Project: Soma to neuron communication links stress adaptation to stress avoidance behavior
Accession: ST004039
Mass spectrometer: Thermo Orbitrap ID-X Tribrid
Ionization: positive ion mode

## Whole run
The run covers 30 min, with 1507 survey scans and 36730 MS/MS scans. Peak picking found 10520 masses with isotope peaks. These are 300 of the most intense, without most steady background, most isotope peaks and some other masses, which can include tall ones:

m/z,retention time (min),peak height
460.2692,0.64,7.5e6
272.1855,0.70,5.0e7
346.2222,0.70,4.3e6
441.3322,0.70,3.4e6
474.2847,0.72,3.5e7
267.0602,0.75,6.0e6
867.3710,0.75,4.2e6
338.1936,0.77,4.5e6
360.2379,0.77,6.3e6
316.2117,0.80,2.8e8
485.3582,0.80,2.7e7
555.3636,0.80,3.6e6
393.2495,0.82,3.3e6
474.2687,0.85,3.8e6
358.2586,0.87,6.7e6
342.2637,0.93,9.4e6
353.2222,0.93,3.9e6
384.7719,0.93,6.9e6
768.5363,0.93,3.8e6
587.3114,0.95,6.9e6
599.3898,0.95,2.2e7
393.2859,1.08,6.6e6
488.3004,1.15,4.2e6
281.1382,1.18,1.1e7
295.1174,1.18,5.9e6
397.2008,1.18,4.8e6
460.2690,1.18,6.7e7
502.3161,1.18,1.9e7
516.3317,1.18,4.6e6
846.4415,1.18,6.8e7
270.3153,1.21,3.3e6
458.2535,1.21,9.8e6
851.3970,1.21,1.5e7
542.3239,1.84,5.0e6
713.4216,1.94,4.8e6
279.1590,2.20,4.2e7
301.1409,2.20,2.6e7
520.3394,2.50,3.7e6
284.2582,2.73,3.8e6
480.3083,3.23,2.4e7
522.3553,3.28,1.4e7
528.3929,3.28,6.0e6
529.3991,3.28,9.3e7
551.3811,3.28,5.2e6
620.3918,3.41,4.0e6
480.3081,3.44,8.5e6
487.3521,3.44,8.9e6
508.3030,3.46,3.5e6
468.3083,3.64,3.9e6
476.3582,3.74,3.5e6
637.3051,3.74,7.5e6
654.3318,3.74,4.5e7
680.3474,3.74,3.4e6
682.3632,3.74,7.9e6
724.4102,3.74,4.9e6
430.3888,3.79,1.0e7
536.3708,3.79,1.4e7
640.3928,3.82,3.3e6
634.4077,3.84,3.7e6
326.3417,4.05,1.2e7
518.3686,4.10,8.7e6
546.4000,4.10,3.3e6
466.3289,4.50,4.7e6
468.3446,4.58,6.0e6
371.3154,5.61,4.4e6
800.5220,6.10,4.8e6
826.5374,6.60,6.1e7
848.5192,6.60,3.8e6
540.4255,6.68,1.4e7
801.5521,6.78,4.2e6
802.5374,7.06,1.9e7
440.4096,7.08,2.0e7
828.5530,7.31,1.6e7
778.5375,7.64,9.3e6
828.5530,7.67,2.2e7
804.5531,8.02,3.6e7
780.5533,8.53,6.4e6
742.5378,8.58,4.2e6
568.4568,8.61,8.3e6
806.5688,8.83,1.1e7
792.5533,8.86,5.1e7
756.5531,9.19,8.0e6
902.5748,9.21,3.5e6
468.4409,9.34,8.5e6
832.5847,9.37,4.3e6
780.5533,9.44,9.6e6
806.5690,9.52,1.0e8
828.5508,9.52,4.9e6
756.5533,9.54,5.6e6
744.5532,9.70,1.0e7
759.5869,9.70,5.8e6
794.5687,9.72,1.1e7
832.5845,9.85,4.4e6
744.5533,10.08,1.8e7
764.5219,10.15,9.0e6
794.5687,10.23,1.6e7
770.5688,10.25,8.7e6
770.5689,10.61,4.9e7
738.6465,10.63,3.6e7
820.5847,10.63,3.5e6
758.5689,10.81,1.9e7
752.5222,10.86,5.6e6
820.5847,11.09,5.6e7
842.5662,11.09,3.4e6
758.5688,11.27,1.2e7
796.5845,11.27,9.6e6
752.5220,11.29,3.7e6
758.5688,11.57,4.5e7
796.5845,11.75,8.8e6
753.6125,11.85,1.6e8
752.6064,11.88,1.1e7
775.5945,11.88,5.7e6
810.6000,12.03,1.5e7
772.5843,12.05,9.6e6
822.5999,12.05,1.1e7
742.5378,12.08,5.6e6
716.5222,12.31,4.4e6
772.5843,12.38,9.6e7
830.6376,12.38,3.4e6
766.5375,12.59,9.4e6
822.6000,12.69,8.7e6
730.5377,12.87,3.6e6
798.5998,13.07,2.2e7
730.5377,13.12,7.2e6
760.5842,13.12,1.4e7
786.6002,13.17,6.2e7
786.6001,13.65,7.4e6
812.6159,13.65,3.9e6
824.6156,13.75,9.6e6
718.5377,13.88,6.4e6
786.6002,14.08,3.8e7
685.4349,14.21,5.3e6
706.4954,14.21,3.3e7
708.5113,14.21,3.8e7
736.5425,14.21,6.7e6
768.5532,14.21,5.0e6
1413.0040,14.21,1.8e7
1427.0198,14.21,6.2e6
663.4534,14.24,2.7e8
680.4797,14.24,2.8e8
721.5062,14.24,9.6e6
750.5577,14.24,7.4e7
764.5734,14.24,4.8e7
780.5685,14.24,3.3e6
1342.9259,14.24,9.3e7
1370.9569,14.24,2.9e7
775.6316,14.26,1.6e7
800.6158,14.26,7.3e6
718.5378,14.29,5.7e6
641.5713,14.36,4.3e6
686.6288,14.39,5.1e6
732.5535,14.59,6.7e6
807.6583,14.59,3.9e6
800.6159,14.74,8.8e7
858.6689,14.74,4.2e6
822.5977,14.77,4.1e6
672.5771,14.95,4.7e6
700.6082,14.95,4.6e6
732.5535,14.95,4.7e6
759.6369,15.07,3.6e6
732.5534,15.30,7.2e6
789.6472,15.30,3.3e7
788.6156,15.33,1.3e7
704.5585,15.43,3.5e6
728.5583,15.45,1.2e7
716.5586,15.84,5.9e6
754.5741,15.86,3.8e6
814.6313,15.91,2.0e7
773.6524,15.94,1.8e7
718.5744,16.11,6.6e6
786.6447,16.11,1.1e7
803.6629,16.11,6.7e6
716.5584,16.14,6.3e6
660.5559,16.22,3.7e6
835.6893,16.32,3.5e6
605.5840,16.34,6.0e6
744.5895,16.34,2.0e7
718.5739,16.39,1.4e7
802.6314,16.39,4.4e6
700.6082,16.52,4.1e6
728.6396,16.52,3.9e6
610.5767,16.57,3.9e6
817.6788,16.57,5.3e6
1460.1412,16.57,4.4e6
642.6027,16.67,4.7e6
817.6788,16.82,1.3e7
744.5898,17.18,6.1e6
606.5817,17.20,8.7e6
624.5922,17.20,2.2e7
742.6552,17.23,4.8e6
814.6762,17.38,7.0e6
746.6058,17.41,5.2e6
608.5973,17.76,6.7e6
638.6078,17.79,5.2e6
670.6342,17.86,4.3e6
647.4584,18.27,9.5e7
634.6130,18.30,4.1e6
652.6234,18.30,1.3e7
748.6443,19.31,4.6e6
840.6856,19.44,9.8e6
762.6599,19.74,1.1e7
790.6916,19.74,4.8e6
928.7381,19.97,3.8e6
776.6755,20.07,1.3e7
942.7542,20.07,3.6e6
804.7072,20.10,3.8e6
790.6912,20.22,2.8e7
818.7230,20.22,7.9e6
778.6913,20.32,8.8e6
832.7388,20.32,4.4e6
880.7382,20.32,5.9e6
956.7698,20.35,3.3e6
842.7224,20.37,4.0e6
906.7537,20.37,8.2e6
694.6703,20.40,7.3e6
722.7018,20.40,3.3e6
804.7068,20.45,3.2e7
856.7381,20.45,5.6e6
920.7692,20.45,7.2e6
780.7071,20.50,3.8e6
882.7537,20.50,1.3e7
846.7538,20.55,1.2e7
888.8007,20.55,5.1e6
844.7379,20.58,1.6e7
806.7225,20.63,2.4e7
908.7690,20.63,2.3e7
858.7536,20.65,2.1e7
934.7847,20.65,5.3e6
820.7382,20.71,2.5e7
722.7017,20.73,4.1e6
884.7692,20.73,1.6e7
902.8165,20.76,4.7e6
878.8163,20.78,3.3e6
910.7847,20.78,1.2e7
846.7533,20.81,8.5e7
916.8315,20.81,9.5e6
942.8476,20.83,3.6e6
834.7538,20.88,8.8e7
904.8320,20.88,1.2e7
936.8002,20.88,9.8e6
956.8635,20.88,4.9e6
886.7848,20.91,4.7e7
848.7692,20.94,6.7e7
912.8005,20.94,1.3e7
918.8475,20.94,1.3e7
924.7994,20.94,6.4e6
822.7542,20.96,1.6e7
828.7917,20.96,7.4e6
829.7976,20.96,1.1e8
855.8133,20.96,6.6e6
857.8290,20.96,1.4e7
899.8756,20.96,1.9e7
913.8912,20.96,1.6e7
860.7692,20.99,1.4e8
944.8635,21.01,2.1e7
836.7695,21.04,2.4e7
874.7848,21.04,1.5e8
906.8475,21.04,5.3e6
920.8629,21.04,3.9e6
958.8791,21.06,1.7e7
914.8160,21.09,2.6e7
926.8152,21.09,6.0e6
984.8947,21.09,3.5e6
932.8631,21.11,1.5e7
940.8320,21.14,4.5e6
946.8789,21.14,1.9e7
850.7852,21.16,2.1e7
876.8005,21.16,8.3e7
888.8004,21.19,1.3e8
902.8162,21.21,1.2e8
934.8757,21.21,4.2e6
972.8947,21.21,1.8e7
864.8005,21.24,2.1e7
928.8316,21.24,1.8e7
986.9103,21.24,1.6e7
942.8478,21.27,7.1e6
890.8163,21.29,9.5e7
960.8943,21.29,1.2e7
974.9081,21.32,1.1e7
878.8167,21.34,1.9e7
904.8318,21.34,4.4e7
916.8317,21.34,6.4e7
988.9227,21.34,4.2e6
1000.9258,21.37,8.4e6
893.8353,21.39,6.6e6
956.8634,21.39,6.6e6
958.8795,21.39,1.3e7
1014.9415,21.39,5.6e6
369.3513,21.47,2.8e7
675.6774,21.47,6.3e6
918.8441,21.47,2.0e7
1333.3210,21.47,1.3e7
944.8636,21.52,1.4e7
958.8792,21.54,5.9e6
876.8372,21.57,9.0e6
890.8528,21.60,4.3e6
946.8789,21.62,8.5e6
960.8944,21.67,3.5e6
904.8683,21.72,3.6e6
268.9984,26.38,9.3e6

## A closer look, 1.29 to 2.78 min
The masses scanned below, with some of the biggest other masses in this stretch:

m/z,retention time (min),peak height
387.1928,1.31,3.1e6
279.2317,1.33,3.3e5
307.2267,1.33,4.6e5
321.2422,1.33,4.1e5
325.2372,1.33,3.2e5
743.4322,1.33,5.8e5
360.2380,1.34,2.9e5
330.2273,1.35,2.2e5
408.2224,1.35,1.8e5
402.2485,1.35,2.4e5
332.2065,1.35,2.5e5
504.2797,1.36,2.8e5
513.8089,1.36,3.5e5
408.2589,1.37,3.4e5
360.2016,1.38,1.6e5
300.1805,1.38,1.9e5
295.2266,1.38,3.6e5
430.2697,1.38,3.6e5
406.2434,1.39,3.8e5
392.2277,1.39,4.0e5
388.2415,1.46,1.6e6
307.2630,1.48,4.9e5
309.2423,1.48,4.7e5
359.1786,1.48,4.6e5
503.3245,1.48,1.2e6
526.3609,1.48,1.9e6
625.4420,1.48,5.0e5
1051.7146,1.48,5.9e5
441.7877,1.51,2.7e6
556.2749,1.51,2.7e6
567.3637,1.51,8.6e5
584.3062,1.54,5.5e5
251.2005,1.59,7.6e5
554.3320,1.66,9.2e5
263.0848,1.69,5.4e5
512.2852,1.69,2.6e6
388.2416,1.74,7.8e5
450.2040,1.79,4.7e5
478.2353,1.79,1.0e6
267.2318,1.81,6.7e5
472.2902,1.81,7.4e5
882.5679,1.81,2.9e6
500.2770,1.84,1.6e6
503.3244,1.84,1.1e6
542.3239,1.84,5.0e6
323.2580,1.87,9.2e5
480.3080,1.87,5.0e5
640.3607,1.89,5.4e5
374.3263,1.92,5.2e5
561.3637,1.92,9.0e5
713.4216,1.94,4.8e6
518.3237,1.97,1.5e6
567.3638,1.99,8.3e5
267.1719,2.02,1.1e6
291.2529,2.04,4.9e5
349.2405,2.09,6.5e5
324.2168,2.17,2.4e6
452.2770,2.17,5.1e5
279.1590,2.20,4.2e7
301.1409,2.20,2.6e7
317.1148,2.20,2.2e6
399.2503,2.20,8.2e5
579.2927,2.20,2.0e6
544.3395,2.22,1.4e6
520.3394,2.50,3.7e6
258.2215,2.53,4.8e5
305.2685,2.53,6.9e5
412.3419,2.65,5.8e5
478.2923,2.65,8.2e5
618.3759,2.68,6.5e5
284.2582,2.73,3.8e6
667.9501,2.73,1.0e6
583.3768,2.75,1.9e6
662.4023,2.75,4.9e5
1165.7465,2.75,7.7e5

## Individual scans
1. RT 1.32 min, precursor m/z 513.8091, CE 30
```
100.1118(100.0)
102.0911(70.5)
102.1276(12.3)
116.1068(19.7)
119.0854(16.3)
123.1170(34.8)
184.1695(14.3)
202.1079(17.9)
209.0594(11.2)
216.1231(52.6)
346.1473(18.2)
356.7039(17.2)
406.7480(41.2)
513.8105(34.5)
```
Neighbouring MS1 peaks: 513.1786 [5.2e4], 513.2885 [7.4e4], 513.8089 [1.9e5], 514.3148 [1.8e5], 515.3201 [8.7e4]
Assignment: Low-mass fragments fit 123.1170 C9H15+, 119.0854 C9H11+, 116.1068 C6H14NO+, 102.1276 C6H16N+, 102.0911 C5H12NO+, 100.1118 C6H14N+. The spectrum may be mixed.

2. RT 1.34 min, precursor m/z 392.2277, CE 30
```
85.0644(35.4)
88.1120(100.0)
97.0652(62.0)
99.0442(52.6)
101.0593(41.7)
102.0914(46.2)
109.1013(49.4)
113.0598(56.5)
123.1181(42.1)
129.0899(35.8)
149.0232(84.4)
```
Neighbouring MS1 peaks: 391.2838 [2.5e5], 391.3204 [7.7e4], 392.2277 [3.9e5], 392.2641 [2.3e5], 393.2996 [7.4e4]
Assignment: Best ion formula, uncertain: C18H34NO8+. This scan alone may not settle the call. Confidence 0.73. The spectrum may be mixed.
Annotated peaks: 85.0644 = C5H9O+; 88.1120 = C5H14N+; 97.0652 = C6H9O+; 99.0442 = C5H7O2+; 101.0593 = C5H9O2+; 102.0914 = C5H12NO+; 109.1013 = C8H13+; 113.0598 = C6H9O2+; 129.0899 = C7H13O2+; 149.0232 = C8H5O3+

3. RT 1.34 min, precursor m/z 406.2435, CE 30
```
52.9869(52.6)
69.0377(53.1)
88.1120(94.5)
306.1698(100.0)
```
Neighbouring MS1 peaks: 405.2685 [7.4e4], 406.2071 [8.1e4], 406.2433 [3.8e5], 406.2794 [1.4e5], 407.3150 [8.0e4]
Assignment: Best ion formula, uncertain: C19H36NO8+. This scan alone may not settle the call. Confidence 0.83. The spectrum may be mixed.
Annotated peaks: 88.1120 = C5H14N+; 306.1698 = C17H24NO4+

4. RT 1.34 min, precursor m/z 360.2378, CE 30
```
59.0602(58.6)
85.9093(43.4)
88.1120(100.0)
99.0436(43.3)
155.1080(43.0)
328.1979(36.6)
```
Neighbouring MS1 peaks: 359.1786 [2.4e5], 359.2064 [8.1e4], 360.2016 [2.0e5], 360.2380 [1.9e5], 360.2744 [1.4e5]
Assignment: Best ion formula, uncertain: C18H34NO6+. This scan alone may not settle the call. The spectrum may be mixed.

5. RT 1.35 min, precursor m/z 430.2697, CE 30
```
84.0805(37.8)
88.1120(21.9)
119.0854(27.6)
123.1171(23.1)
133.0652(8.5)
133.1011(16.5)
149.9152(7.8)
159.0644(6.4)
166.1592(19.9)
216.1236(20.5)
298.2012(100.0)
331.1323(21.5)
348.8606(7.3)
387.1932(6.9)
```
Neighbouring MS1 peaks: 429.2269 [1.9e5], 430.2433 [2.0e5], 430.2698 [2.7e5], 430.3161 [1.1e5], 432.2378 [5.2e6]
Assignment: Formula candidates: C24H36N3O4+, score 0.61. Top candidate: [M+H]+ of C24H35N3O4. Under C24H36N3O4+: fragments: 298.2012 C16H28NO4+, 166.1592 C11H20N+, 159.0644 C7H11O4+, 133.1011 C10H13+, 133.0652 C9H9O+, 123.1171 C9H15+, 119.0854 C9H11+, 88.1120 C5H14N+, 84.0805 C5H10N+. The spectrum may be mixed.

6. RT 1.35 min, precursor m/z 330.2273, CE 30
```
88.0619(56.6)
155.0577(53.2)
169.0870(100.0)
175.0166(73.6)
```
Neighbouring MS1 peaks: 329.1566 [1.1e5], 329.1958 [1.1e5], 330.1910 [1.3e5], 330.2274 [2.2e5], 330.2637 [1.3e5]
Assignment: Ion formula C17H32NO5+; adduct and structure open. This scan alone may not settle the call. The spectrum may be mixed.

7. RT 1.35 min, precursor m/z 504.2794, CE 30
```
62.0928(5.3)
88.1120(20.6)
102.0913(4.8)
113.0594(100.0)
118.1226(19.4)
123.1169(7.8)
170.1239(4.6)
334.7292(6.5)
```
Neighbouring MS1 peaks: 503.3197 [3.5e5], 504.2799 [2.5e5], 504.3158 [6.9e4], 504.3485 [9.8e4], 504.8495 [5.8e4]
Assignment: Low-mass fragments fit 123.1169 C9H15+, 118.1226 C6H16NO+, 113.0594 C6H9O2+, 88.1120 C5H14N+. The spectrum may be mixed.

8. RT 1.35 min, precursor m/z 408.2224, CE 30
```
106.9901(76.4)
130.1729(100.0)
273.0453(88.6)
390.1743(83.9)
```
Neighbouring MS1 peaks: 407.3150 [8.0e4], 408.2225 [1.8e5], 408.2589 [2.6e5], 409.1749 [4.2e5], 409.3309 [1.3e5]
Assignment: Best ion formula, uncertain: C18H34NO9+. This ion alone may not settle the call. Some main peaks are unassigned, so the spectrum may be mixed. The spectrum may be mixed.

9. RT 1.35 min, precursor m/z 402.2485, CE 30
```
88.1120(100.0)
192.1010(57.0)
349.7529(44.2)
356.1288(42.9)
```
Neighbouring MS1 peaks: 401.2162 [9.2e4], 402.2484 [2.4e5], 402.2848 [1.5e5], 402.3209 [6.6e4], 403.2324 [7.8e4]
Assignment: Best ion formula, uncertain: C20H36NO7+. This ion alone may not settle the call. Confidence 0.72. The spectrum may be mixed.
Annotated peaks: 88.1120 = C5H14N+; 192.1010 = C11H14NO2+

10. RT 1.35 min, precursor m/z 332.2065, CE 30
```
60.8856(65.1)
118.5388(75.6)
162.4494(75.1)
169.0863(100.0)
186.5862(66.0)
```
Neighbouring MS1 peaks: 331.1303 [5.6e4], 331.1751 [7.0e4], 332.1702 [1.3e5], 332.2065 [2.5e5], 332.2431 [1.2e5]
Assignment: Best ion formula, uncertain: C16H30NO6+. This scan alone may not settle the call. Some main peaks are unassigned, so the spectrum may be mixed. The spectrum may be mixed.

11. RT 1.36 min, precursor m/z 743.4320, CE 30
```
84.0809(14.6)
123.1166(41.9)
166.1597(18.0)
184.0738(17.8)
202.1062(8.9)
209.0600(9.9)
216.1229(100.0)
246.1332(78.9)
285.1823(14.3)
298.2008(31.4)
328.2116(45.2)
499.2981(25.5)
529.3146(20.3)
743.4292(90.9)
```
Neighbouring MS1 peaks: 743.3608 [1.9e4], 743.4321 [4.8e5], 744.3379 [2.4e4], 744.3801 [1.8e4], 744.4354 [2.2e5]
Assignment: Low-mass fragments fit 123.1166 C9H15+, 84.0809 C5H10N+.

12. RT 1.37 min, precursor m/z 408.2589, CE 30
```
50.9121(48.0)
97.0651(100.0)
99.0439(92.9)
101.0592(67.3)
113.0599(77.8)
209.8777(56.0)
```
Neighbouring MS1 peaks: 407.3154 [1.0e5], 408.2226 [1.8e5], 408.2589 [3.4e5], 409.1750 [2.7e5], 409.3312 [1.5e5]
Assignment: Ion C19H38NO8+, likely [M+NH4]+ of C19H34O8; structure open. Confidence 0.70. The spectrum may be mixed.
Annotated peaks: 97.0651 = C6H9O+; 99.0439 = C5H7O2+; 101.0592 = C5H9O2+; 113.0599 = C6H9O2+

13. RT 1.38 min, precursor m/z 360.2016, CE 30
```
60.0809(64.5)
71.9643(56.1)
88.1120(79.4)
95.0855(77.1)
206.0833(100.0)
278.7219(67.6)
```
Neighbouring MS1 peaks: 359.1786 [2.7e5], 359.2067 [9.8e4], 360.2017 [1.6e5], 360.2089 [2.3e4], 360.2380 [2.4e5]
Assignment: Best ion formula, uncertain: C17H30NO7+. This scan alone may not settle the call. The spectrum may be mixed.

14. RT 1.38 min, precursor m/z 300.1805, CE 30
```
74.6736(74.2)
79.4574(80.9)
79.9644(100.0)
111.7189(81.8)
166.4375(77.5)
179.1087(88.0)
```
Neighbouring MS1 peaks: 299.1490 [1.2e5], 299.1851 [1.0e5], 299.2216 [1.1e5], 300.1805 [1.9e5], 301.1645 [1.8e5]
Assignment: Best ion formula, uncertain: C15H26NO5+. This scan alone may not settle the call. Some main peaks are unassigned, so the spectrum may be mixed. The spectrum may be mixed.

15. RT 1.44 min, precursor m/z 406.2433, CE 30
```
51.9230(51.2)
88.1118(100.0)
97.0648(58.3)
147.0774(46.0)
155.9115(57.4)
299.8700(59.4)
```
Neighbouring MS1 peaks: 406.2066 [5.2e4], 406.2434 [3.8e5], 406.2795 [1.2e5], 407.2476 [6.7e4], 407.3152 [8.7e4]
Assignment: Best ion formula, uncertain: C19H36NO8+. This scan alone may not settle the call. Some main peaks are unassigned, so the spectrum may be mixed.

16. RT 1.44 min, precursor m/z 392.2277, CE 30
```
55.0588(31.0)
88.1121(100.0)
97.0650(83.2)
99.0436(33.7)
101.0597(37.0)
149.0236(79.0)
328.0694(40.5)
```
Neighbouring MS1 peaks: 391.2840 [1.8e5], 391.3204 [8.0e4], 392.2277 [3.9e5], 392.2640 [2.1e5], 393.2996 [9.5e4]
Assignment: Best ion formula, uncertain: C18H34NO8+. Confidence 0.74. The spectrum may be mixed.
Annotated peaks: 88.1121 = C5H14N+; 97.0650 = C6H9O+; 99.0436 = C5H7O2+; 101.0597 = C5H9O2+; 149.0236 = C8H5O3+

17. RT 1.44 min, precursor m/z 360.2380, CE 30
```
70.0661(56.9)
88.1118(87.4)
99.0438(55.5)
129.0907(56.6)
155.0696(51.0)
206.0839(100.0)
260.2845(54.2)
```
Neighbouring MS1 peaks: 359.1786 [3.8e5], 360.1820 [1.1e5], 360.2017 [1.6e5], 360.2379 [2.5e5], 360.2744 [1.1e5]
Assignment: Ion formula C18H34NO6+; adduct and structure open. This scan alone may not settle the call. Confidence 0.91. The spectrum may be mixed.
Annotated peaks: 88.1118 = C5H14N+; 99.0438 = C5H7O2+; 129.0907 = C7H13O2+; 155.0696 = C8H11O3+

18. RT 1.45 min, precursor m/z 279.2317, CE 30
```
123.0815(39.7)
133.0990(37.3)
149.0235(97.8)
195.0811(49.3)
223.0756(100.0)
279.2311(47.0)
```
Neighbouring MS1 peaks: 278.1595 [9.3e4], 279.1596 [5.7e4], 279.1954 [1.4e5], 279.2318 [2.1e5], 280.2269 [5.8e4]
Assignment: Ion formula C18H31O2+; adduct and structure open. This scan alone may not settle the call. Some main peaks are unassigned, so the spectrum may be mixed. The spectrum may be mixed.

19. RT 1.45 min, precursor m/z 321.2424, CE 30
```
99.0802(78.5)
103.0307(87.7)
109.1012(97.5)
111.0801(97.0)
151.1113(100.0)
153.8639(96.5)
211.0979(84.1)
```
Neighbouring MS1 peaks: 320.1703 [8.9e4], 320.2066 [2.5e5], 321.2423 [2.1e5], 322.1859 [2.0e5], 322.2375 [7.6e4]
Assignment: Ion formula C20H33O3+; adduct and structure open. Confidence 0.94.
Chance of each structure for C20H32O3 [M+H]+: CCOC(=O)C(=CCCC1(C)CCCC(=O)C1)CCC=C(C)C, p=0.12; not listed, p=0.88
Annotated peaks: 99.0802 = C6H11O+; 109.1012 = C8H13+; 111.0801 = C7H11O+; 151.1113 = C10H15O+

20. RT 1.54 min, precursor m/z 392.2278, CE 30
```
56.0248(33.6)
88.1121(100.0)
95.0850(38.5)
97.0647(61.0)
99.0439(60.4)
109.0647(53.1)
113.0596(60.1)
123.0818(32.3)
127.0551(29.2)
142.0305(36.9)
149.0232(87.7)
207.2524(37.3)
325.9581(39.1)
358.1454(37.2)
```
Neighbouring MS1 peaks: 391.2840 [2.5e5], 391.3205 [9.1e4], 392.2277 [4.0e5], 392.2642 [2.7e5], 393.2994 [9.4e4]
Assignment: Best ion formula, uncertain: C18H34NO8+. This scan alone may not settle the call. Confidence 0.79. The spectrum may be mixed.
Annotated peaks: 88.1121 = C5H14N+; 95.0850 = C7H11+; 97.0647 = C6H9O+; 99.0439 = C5H7O2+; 109.0647 = C7H9O+; 113.0596 = C6H9O2+; 149.0232 = C8H5O3+

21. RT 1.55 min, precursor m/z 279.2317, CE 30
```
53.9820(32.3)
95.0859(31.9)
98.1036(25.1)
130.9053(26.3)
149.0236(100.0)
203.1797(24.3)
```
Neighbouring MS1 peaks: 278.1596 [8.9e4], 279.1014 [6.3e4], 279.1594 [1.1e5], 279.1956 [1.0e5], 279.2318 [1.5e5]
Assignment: Best ion formula, uncertain: C18H31O2+. This scan alone may not settle the call. Some main peaks are unassigned, so the spectrum may be mixed. The spectrum may be mixed.

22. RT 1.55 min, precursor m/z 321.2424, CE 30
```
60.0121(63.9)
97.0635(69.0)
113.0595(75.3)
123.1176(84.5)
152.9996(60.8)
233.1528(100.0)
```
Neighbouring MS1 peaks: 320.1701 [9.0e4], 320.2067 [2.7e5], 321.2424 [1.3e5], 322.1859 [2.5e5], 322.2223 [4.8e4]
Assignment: Ion formula C20H33O3+; adduct and structure open. This scan alone may not settle the call. The spectrum may be mixed.

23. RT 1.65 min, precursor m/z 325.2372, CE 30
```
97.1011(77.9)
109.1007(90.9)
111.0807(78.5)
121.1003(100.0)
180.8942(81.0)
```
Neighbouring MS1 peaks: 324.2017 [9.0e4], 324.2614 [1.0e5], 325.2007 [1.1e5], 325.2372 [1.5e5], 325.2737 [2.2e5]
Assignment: Ion formula C19H33O4+; adduct and structure open. Confidence 0.93.
Chance of each structure for C19H32O4 [M+H]+: Cyclonerodiol A, CC(=O)OC1(C)CCC(C(C)(CCC=C(C)C)OC(C)=O)C1C, p=0.08; Lichesterinic acid, CCCCCCCCCCCCCC1OC(=O)C(C)=C1C(=O)O, p=0.05; CC1=C(CCC2(C)CCC(C(C)C(=O)O)OO2)C(C)(C)CCC1, p=0.05; not listed, p=0.82
Annotated peaks: 97.1011 = C7H13+; 109.1007 = C8H13+; 111.0807 = C7H11O+; 121.1003 = C9H13+

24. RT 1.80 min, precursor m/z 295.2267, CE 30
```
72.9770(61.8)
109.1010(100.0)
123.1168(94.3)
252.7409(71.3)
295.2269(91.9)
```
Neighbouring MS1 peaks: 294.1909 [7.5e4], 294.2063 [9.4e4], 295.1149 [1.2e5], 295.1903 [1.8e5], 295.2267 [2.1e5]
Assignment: Best ion formula, uncertain: C18H31O3+. Confidence 0.70. The spectrum may be mixed.
Annotated peaks: 109.1010 = C8H13+; 123.1168 = C9H15+; 295.2269 = precursor

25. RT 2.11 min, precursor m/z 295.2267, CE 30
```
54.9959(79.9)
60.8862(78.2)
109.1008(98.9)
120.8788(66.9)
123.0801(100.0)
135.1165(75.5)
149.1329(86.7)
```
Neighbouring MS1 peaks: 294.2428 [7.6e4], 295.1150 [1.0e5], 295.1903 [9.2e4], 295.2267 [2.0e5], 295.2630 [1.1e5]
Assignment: Best ion formula, uncertain: C18H31O3+. Confidence 0.59. The spectrum may be mixed.
Annotated peaks: 109.1008 = C8H13+; 123.0801 = C8H11O+; 135.1165 = C10H15+; 149.1329 = C11H17+

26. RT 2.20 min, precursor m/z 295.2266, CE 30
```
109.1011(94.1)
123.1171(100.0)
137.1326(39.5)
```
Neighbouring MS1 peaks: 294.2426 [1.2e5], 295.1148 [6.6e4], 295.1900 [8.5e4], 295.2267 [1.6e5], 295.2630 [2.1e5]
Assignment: Ion formula C18H31O3+; adduct and structure open. Confidence 0.96.
Annotated peaks: 109.1011 = C8H13+; 123.1171 = C9H15+; 137.1326 = C10H17+

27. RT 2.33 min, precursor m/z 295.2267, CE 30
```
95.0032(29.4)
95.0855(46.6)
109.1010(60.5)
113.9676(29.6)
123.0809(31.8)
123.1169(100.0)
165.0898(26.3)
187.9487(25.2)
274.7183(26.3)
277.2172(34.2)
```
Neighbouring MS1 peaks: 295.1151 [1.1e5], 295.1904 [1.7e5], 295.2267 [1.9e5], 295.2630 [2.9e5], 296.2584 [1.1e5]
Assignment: Ion formula C18H31O3+; adduct and structure open. Confidence 0.99. The spectrum may be mixed.
Annotated peaks: 95.0855 = C7H11+; 109.1010 = C8H13+; 123.0809 = C8H11O+; 123.1169 = C9H15+; 165.0898 = C10H13O2+

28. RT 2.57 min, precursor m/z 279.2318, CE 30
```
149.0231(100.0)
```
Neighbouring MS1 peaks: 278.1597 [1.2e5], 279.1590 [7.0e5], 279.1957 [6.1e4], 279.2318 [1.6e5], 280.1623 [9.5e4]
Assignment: Ion formula C18H31O2+; adduct and structure open. This scan alone may not settle the call. Some main peaks are unassigned, so the spectrum may be mixed. The spectrum may be mixed.

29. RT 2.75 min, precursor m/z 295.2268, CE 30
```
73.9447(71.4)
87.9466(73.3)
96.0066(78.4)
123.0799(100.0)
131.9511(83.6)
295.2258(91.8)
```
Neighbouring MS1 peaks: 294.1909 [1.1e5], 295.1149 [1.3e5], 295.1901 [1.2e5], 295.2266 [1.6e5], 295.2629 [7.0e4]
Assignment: Ion formula C18H31O3+; adduct and structure open. This scan alone may not settle the call. The spectrum may be mixed.

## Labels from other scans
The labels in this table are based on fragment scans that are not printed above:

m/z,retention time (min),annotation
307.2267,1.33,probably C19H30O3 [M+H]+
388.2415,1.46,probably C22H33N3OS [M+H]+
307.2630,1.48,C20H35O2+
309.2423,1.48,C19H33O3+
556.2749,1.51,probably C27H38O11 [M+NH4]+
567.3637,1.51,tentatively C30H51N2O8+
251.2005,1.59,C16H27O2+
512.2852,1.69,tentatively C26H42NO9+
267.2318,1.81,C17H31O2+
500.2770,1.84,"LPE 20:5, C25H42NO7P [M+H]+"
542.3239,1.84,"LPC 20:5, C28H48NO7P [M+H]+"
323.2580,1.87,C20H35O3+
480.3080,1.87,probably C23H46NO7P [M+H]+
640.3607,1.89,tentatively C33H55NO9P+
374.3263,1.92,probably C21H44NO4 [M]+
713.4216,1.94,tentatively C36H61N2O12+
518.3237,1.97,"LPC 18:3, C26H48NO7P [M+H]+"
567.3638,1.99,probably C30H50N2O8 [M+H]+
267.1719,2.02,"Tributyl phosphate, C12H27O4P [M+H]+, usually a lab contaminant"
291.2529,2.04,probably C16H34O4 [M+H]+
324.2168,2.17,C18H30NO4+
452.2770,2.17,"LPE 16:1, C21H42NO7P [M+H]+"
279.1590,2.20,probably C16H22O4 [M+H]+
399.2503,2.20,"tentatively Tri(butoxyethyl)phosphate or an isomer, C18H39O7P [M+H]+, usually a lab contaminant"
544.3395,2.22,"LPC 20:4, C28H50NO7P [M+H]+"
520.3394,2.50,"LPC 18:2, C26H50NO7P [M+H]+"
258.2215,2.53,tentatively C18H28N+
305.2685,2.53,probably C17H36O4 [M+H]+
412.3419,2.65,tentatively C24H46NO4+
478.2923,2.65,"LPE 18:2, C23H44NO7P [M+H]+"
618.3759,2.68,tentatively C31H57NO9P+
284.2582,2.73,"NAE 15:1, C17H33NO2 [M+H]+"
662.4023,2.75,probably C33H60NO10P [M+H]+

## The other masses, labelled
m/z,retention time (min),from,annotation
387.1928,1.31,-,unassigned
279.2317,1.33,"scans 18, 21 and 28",probably C18H31O2+ (the spectrum may be mixed)
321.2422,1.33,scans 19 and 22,C20H33O3+
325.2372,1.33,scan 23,C19H33O4+
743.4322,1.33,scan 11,unassigned
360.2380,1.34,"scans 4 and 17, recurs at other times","tentatively C18H34NO6+ (the spectrum may be mixed) (perhaps background, or a peak's tail)"
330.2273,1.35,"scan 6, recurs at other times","probably C17H32NO5+ (the spectrum may be mixed) (perhaps background, or a peak's tail)"
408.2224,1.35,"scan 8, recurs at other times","tentatively C18H34NO9+ (the spectrum may be mixed) (perhaps background, or a peak's tail)"
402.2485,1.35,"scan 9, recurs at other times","tentatively C20H36NO7+ (the spectrum may be mixed) (perhaps background, or a peak's tail)"
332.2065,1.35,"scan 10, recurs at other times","tentatively C16H30NO6+ (the spectrum may be mixed) (perhaps background, or a peak's tail)"
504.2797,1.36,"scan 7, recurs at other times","unassigned (perhaps background, or a peak's tail)"
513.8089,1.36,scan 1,unassigned
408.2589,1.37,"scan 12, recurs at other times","probably C19H34O8 [M+NH4]+ (the spectrum may be mixed) (perhaps background, or a peak's tail)"
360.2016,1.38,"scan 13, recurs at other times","tentatively C17H30NO7+ (the spectrum may be mixed) (perhaps background, or a peak's tail)"
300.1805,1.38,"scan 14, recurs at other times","tentatively C15H26NO5+ (the spectrum may be mixed) (perhaps background, or a peak's tail)"
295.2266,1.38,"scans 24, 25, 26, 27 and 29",tentatively C18H31O3+ (the spectrum may be mixed)
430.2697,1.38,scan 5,unassigned
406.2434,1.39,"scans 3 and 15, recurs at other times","tentatively C19H36NO8+ (the spectrum may be mixed) (perhaps background, or a peak's tail)"
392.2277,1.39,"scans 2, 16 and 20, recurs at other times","tentatively C18H34NO8+ (the spectrum may be mixed) (perhaps background, or a peak's tail)"
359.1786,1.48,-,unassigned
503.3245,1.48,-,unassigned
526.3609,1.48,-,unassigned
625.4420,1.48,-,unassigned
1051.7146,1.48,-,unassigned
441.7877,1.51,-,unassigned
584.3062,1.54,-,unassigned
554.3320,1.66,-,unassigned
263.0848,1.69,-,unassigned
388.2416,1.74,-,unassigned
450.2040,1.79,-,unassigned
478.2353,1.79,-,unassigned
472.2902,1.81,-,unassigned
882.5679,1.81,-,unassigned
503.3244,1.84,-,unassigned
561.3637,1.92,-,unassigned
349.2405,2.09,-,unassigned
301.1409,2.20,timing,probably [M+Na]+ of the molecule that gives 279.1590 (C16H22O4)
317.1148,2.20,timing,probably [M+K]+ of the molecule that gives 279.1590 (C16H22O4)
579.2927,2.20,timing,probably [2M+Na]+ of the molecule that gives 279.1590 (C16H22O4)
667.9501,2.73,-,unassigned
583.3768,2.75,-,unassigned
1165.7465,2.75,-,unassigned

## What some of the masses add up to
- At 2.20 min, 4 masses probably come from one molecule, C16H22O4: 279.1590 [M+H]+, 301.1409 [M+Na]+, 317.1148 [M+K]+ and 579.2927 [2M+Na]+.